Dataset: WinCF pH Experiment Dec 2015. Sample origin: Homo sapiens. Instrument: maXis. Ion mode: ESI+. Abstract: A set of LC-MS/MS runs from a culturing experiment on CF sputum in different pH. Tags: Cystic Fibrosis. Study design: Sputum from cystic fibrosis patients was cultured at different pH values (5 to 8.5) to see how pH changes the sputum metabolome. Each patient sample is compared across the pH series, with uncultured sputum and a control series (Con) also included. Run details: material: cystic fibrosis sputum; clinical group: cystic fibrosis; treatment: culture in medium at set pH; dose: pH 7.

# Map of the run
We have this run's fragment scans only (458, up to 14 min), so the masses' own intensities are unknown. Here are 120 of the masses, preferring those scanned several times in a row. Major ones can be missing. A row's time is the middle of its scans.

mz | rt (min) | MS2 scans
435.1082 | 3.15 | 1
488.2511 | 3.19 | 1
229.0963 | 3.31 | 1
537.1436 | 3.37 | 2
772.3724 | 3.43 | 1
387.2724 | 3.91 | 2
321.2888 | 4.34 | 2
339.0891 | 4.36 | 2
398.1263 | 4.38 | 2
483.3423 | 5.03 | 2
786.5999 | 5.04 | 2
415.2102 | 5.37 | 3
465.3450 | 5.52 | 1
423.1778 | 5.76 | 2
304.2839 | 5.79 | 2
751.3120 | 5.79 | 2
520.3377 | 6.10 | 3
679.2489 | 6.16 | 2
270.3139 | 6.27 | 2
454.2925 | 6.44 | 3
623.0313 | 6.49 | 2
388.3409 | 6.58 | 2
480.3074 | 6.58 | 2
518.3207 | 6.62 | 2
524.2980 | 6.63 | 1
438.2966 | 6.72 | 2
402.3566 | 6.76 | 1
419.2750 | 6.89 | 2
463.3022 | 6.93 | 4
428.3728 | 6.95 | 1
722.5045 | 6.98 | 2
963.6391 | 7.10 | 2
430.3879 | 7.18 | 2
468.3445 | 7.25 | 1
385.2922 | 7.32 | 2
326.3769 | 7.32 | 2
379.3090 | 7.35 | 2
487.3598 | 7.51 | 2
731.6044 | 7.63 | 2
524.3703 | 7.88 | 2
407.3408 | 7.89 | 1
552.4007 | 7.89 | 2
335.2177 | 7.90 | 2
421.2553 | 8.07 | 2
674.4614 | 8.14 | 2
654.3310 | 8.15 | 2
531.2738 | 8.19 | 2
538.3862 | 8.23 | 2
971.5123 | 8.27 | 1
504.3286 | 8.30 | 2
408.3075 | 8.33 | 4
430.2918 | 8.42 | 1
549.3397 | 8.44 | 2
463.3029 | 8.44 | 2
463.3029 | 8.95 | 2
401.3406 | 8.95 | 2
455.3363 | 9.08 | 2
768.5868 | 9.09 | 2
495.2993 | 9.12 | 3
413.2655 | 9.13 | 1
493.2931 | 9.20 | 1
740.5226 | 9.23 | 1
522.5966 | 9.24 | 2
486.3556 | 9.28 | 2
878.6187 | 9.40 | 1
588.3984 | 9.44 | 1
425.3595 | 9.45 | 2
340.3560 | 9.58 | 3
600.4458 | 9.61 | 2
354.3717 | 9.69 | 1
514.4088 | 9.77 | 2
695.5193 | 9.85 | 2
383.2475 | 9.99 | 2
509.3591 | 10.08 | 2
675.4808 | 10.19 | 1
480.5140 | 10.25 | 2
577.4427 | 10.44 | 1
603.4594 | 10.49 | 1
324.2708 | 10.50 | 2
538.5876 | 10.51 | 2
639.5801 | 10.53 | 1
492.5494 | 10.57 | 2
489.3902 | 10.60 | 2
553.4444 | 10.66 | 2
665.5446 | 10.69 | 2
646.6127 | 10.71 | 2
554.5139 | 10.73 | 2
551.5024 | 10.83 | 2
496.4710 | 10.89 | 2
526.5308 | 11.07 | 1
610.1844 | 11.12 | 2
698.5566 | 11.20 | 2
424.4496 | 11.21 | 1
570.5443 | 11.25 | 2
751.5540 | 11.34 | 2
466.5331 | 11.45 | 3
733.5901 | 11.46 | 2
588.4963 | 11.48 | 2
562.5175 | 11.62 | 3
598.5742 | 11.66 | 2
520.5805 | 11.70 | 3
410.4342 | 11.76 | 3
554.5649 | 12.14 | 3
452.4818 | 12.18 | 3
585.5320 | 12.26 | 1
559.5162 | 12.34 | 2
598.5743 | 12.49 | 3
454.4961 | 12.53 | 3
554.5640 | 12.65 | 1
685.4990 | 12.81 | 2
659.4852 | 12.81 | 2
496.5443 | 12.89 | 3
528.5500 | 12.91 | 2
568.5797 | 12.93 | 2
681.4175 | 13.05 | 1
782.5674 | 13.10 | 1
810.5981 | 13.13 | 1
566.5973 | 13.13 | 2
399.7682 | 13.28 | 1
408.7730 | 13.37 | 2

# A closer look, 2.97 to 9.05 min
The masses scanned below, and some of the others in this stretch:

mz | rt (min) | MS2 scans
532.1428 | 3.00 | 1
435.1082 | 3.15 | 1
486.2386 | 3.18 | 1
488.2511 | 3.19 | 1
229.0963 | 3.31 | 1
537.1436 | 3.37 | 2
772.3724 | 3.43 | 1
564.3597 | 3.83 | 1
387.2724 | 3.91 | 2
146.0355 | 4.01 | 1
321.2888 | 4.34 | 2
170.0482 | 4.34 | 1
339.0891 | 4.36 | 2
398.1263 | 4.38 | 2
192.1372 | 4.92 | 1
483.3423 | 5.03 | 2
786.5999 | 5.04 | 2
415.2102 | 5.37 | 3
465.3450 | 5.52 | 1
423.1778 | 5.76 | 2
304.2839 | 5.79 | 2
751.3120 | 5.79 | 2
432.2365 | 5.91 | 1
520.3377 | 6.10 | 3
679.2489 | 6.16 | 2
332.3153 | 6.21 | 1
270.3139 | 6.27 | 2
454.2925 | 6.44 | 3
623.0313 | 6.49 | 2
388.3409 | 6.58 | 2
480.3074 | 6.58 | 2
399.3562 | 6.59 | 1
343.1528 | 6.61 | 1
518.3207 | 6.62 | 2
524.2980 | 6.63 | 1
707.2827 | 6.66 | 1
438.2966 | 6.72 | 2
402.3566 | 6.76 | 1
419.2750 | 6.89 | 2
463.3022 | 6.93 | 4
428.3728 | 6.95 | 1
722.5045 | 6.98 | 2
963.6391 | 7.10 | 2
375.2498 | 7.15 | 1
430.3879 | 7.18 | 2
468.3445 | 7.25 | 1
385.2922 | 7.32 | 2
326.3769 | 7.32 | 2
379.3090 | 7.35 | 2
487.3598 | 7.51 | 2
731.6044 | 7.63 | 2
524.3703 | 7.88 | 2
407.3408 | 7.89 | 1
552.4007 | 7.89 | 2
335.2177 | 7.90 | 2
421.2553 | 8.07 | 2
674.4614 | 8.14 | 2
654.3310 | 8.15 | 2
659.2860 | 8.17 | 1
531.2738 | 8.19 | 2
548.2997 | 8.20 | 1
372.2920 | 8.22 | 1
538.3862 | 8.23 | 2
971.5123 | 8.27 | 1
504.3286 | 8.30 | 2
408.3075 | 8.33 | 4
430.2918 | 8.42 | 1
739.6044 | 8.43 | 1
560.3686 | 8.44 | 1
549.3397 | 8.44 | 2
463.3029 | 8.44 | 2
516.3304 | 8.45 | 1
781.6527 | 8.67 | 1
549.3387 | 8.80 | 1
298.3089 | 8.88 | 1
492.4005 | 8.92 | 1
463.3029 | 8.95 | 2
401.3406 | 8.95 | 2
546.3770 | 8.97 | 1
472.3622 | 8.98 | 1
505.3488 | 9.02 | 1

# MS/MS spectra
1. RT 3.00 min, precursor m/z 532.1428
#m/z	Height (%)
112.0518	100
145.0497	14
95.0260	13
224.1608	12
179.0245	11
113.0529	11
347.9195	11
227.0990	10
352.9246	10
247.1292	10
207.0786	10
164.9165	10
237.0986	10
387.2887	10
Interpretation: Best ion formula, uncertain: C19H27N5O11P+.
Possible structures for C19H26N5O11P [M+H]+ (probability):
Cc1cn(C2CC(OP(=O)(O)OCC3OC(n4ccc(N)nc4=O)CC3O)C(CO)O2)c(=O)[nH]c1=O, p=0.44
Cc1cn(C2CC(O)C(COP(=O)(O)OC3CC(n4ccc(N)nc4=O)OC3CO)O2)c(=O)[nH]c1=O, p=0.04
none of these, p=0.52

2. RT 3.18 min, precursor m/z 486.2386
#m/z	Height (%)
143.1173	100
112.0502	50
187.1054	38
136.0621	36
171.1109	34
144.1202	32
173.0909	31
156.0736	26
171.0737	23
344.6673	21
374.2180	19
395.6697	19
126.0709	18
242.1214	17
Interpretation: Low-mass fragments fit 173.0909 C7H13N2O3+. Formula: undetermined. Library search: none.

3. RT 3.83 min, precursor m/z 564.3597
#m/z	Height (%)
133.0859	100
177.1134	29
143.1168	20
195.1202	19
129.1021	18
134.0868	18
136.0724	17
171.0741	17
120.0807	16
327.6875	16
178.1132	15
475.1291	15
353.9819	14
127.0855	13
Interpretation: Low-mass fragments fit 133.0859 C6H13O3+, 120.0807 C8H10N+. Formula: undetermined. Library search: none.

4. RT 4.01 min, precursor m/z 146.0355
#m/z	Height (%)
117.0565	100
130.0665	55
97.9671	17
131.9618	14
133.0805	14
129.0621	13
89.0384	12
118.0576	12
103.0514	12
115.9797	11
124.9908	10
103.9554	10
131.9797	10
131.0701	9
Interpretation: Low-mass fragments fit 89.0384 C7H5+. Formula: undetermined. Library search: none.

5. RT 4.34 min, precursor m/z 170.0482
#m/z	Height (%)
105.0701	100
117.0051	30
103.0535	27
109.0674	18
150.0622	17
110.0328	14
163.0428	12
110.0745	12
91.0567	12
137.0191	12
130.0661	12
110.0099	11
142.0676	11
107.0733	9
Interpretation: Low-mass fragments fit 105.0701 C8H9+. Formula: undetermined. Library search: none.

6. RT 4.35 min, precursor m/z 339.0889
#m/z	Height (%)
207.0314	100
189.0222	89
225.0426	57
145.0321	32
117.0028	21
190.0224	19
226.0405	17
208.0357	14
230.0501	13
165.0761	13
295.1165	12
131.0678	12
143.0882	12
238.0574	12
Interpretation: Formula: undetermined. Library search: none.

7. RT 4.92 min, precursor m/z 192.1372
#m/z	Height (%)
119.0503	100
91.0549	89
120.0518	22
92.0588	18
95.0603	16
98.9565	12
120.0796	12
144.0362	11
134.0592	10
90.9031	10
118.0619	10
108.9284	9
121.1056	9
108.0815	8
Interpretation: Composition C12H18NO+; not identified further. A better scan would help confirm this.

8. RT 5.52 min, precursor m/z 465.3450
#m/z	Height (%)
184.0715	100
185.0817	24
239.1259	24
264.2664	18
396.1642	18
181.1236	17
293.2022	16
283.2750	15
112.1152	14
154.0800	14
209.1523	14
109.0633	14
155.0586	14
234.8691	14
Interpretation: Formula: undetermined. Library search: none.

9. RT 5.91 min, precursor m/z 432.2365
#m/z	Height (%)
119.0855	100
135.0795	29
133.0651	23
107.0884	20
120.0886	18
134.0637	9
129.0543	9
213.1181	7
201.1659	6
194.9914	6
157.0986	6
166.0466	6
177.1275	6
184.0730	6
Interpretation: Composition C24H34NO6+; not identified further.
Peak formulas, by exact mass:
m/z 119.0855 C9H11+
m/z 129.0543 C6H9O3+
m/z 133.0651 C9H9O+
m/z 135.0795 C9H11O+
m/z 177.1275 C12H17O+

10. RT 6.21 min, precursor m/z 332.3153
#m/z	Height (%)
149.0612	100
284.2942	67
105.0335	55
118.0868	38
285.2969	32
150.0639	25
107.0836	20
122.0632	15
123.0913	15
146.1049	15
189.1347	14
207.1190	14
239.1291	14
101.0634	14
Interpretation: Best ion formula, uncertain: C19H42NO3+. A better scan would help confirm this. Some main peaks are unassigned, so the spectrum may be mixed.

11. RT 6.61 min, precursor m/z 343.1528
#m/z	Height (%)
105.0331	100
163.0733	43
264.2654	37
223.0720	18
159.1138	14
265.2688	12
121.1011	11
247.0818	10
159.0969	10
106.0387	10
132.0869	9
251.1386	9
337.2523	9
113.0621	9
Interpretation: [M+H]+ of C20H22O5; probably Di(propylene glycol) dibenzoate, CC(COCC(C)OC(=O)c1ccccc1)OC(=O)c1ccccc1 or a near isomer. Some main peaks are unassigned, so the spectrum may be mixed.

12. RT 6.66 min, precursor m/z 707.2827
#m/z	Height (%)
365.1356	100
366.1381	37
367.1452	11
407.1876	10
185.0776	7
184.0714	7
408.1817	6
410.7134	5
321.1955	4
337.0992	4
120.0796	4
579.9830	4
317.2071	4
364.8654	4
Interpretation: Elutes with scan 11, and the two masses fit one molecule, C20H22O5, as [M+H]+ there and [2M+Na]+ here. [2M+Na]+ of C20H22O5; a weak lead is Di(propylene glycol) dibenzoate, CC(COCC(C)OC(=O)c1ccccc1)OC(=O)c1ccccc1 or something close to it. Another ion of the same compound would help confirm this.
Peak formulas, by exact mass:
m/z 185.0776 C7H14NaO4+

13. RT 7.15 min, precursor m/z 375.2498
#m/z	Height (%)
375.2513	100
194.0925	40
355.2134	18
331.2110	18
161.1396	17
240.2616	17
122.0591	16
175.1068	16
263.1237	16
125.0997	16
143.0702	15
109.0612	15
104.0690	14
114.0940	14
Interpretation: Low-mass fragments fit 161.1396 C6H17N4O+, 143.0702 C7H11O3+. Formula: undetermined. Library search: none.

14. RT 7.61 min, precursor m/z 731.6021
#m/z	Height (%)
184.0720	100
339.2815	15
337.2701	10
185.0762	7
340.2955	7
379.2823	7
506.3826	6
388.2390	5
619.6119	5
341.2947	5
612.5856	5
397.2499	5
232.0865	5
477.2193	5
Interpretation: Level 3: SM 36:1;O2 | C41H83N2O6P | [M+H]+.
Peak formulas, by exact mass:
m/z 184.0720 C5H15NO4P+
m/z 619.6119 C40H79N2O2+

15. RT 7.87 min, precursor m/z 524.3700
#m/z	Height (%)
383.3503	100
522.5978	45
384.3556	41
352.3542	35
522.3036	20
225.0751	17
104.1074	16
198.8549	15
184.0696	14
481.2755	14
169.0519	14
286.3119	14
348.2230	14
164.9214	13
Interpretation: Best ion formula, uncertain: C26H55NO7P+. Class: Glycerophospholipids.
Peak formulas, by exact mass:
m/z 104.1074 C5H14NO+
m/z 352.3542 C23H46NO+
m/z 383.3503 C24H47O3+

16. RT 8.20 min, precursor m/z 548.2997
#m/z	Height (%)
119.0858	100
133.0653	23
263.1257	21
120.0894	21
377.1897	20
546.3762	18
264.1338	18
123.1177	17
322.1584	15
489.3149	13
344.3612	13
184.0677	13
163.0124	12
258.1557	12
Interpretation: Low-mass fragments fit 119.0858 C9H11+. Formula: undetermined. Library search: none.

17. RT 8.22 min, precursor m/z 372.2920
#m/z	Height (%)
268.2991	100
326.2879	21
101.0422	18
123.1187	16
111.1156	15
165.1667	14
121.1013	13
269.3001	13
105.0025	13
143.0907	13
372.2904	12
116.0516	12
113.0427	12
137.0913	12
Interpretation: Likely formula C21H41NO2S ([M+H]+, ion C21H42NO2S+). A better scan would help confirm this.
Possible structures for C21H41NO2S [M+H]+ (probability):
2-(octadec-9-enylamino)-3-sulfanylpropanoic acid, CCCCCCCCC=CCCCCCCCCNC(CS)C(=O)O, p=0.27
none of these, p=0.73
Peak formulas, by exact mass:
m/z 101.0422 C5H9S+
m/z 111.1156 C8H15+
m/z 116.0516 C5H10NS+
m/z 121.1013 C9H13+
m/z 268.2991 C18H38N+
m/z 326.2879 C20H40NS+
m/z 372.2904 C21H42NO2S+ precursor

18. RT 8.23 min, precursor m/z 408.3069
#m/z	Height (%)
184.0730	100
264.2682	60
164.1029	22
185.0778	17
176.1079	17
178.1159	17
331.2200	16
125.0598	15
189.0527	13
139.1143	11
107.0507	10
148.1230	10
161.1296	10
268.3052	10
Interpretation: Low-mass fragments fit 125.0598 C7H9O2+. Formula: undetermined. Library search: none.

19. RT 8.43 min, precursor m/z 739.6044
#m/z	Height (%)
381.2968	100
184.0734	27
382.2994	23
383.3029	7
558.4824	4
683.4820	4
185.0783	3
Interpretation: Composition C42H84NaO8+; not identified further.

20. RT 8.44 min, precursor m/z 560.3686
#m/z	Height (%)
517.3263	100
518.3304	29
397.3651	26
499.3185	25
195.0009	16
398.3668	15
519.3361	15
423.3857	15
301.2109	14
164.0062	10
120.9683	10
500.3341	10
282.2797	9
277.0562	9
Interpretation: Tentatively the lipid LPE 22:0 (C27H56NO7P, [M+Na]+). A better scan would help confirm this.
Peak formulas, by exact mass:
m/z 120.9683 C2H2O4P+
m/z 195.0009 C3H9NaO6P+
m/z 282.2797 C18H36NO+
m/z 397.3651 C25H49O3+
m/z 517.3263 C25H51NaO7P+

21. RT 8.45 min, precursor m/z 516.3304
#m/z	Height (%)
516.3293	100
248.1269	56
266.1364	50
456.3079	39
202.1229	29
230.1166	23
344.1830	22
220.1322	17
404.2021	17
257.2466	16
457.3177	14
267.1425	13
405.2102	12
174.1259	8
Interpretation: Likely formula C28H47NO6 ([M+Na]+, ion C28H47NNaO6+).
Peak formulas, by exact mass:
m/z 202.1229 C13H16NO+
m/z 220.1322 C13H18NO2+
m/z 230.1166 C14H16NO2+
m/z 248.1269 C14H18NO3+
m/z 257.2466 C16H33O2+
m/z 344.1830 C18H27NNaO4+
m/z 404.2021 C20H31NNaO6+
m/z 405.2102 C20H32NNaO6+•
m/z 516.3293 C28H47NNaO6+ precursor

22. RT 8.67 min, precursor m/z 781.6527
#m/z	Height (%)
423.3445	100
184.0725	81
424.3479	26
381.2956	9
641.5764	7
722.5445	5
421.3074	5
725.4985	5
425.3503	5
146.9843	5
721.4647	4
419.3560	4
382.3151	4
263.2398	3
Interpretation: Best ion formula, uncertain: C46H90N2O5P+.

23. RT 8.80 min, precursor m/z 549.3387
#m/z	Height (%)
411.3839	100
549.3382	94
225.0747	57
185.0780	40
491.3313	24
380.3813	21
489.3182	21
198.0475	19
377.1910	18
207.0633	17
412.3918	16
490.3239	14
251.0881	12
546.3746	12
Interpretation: Precursor loses C2H4O2 to 489.3182. Formula: undetermined. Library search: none.

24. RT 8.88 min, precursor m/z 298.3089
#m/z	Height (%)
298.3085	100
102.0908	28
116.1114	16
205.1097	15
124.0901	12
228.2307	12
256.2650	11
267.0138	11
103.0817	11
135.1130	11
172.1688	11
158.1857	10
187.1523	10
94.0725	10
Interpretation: Composition C19H40NO+; not identified further.

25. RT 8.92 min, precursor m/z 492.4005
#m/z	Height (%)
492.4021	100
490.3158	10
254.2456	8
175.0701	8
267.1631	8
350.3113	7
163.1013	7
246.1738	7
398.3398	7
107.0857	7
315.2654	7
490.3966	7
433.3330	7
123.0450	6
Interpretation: Best ion formula, uncertain: C28H55NNaO4+. Another ion of the same compound would help confirm this.

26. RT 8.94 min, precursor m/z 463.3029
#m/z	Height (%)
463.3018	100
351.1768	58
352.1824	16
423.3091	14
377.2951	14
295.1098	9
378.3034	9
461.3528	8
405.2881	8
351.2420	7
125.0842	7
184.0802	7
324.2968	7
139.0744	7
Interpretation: Best ion formula, uncertain: C27H43O6+.

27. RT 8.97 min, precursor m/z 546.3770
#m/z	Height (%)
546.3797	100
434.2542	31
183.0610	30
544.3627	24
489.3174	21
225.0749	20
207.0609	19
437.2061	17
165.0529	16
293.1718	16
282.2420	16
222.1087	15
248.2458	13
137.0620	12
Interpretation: Formula: undetermined. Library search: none.

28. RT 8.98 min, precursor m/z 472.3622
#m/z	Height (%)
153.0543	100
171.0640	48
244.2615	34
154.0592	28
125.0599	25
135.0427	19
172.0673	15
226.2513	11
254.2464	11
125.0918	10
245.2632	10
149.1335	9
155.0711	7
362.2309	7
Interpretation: Low-mass fragments fit 125.0599 C7H9O2+. Formula: undetermined. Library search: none.

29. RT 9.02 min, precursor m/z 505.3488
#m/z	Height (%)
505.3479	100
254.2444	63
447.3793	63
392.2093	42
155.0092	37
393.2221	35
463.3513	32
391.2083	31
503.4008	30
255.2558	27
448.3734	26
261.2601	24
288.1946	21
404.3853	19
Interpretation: Best ion formula, uncertain: C30H49O6+. Some main peaks are unassigned, so the spectrum may be mixed.

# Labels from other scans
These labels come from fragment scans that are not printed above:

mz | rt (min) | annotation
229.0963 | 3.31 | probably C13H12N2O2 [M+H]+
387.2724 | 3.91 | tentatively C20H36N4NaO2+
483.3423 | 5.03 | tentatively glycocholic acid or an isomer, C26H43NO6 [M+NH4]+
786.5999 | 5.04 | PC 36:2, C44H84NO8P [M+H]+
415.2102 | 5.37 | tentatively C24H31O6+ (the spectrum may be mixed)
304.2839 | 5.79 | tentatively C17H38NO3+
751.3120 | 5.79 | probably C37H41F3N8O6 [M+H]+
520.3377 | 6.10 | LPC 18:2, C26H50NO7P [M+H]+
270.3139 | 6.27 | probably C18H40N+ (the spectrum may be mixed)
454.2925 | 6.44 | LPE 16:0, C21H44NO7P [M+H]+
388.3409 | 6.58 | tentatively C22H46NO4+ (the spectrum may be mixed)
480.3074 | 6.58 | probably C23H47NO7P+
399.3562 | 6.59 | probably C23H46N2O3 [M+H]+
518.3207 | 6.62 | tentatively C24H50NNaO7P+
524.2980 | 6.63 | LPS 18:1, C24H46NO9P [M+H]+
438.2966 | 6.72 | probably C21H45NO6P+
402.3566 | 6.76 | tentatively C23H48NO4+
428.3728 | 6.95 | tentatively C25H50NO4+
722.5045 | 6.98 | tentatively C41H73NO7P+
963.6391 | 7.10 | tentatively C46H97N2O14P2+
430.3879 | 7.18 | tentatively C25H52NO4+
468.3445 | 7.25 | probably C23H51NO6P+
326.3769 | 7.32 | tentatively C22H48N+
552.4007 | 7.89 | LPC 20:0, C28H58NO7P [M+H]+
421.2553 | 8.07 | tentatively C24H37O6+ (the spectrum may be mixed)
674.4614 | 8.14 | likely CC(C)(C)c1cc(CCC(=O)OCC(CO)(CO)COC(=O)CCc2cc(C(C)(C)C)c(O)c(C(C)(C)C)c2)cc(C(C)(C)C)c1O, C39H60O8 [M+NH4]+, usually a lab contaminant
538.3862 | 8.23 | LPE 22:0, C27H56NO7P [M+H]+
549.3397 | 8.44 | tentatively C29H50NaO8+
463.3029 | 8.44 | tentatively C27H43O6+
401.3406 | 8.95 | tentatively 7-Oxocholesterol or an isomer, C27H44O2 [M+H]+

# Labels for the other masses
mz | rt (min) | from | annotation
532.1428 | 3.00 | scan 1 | tentatively C19H27N5O11P+
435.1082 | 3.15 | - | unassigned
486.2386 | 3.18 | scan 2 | unassigned
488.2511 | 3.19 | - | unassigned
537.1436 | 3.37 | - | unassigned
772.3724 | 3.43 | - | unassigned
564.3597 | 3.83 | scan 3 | unassigned
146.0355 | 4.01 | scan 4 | unassigned
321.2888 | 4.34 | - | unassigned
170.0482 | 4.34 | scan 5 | unassigned
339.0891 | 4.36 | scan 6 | unassigned
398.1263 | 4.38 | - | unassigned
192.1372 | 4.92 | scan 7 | probably C12H18NO+
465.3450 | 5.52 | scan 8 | unassigned
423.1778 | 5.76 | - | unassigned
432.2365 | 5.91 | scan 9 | C24H34NO6+
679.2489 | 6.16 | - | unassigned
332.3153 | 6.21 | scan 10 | tentatively C19H42NO3+ (the spectrum may be mixed)
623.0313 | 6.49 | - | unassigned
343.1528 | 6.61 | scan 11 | likely Di(propylene glycol) dibenzoate or an isomer, C20H22O5 [M+H]+ (the spectrum may be mixed), usually a lab contaminant
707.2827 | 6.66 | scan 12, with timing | probably [2M+Na]+ of the molecule that gives 343.1528 (likely Di(propylene glycol) dibenzoate or an isomer), usually a lab contaminant
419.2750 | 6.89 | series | likely a PEG-type polymer or detergent, one of a series with steps of C2H4O
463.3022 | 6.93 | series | likely a PEG-type polymer or detergent, one of a series with steps of C2H4O
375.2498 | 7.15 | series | likely a PEG-type polymer or detergent, one of a series with steps of C2H4O
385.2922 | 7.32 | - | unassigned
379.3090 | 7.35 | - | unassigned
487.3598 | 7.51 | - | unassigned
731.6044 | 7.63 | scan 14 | SM 36:1;O2, C41H83N2O6P [M+H]+
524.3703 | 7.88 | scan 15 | tentatively C26H55NO7P+
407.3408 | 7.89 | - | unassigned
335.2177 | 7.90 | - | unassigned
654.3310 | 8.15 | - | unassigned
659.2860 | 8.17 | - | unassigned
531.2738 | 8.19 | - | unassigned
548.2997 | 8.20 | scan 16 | unassigned
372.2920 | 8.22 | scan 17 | probably C21H41NO2S [M+H]+
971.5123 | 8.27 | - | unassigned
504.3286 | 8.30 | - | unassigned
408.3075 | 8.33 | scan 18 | unassigned
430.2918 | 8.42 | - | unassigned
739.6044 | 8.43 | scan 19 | C42H84NaO8+
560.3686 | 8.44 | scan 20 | tentatively LPE 22:0, C27H56NO7P [M+Na]+
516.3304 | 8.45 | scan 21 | probably C28H47NO6 [M+Na]+
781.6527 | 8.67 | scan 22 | tentatively C46H90N2O5P+
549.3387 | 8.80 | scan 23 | unassigned
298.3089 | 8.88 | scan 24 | probably C19H40NO+
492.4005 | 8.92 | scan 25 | tentatively C28H55NNaO4+
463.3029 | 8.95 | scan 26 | tentatively C27H43O6+
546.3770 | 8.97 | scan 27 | unassigned
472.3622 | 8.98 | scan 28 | unassigned
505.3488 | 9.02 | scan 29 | tentatively C30H49O6+ (the spectrum may be mixed)

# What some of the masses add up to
- At 6.61 min, 2 masses probably come from one molecule, likely Di(propylene glycol) dibenzoate or an isomer (C20H22O5), usually a lab contaminant: 343.1528 [M+H]+ and 707.2827 [2M+Na]+.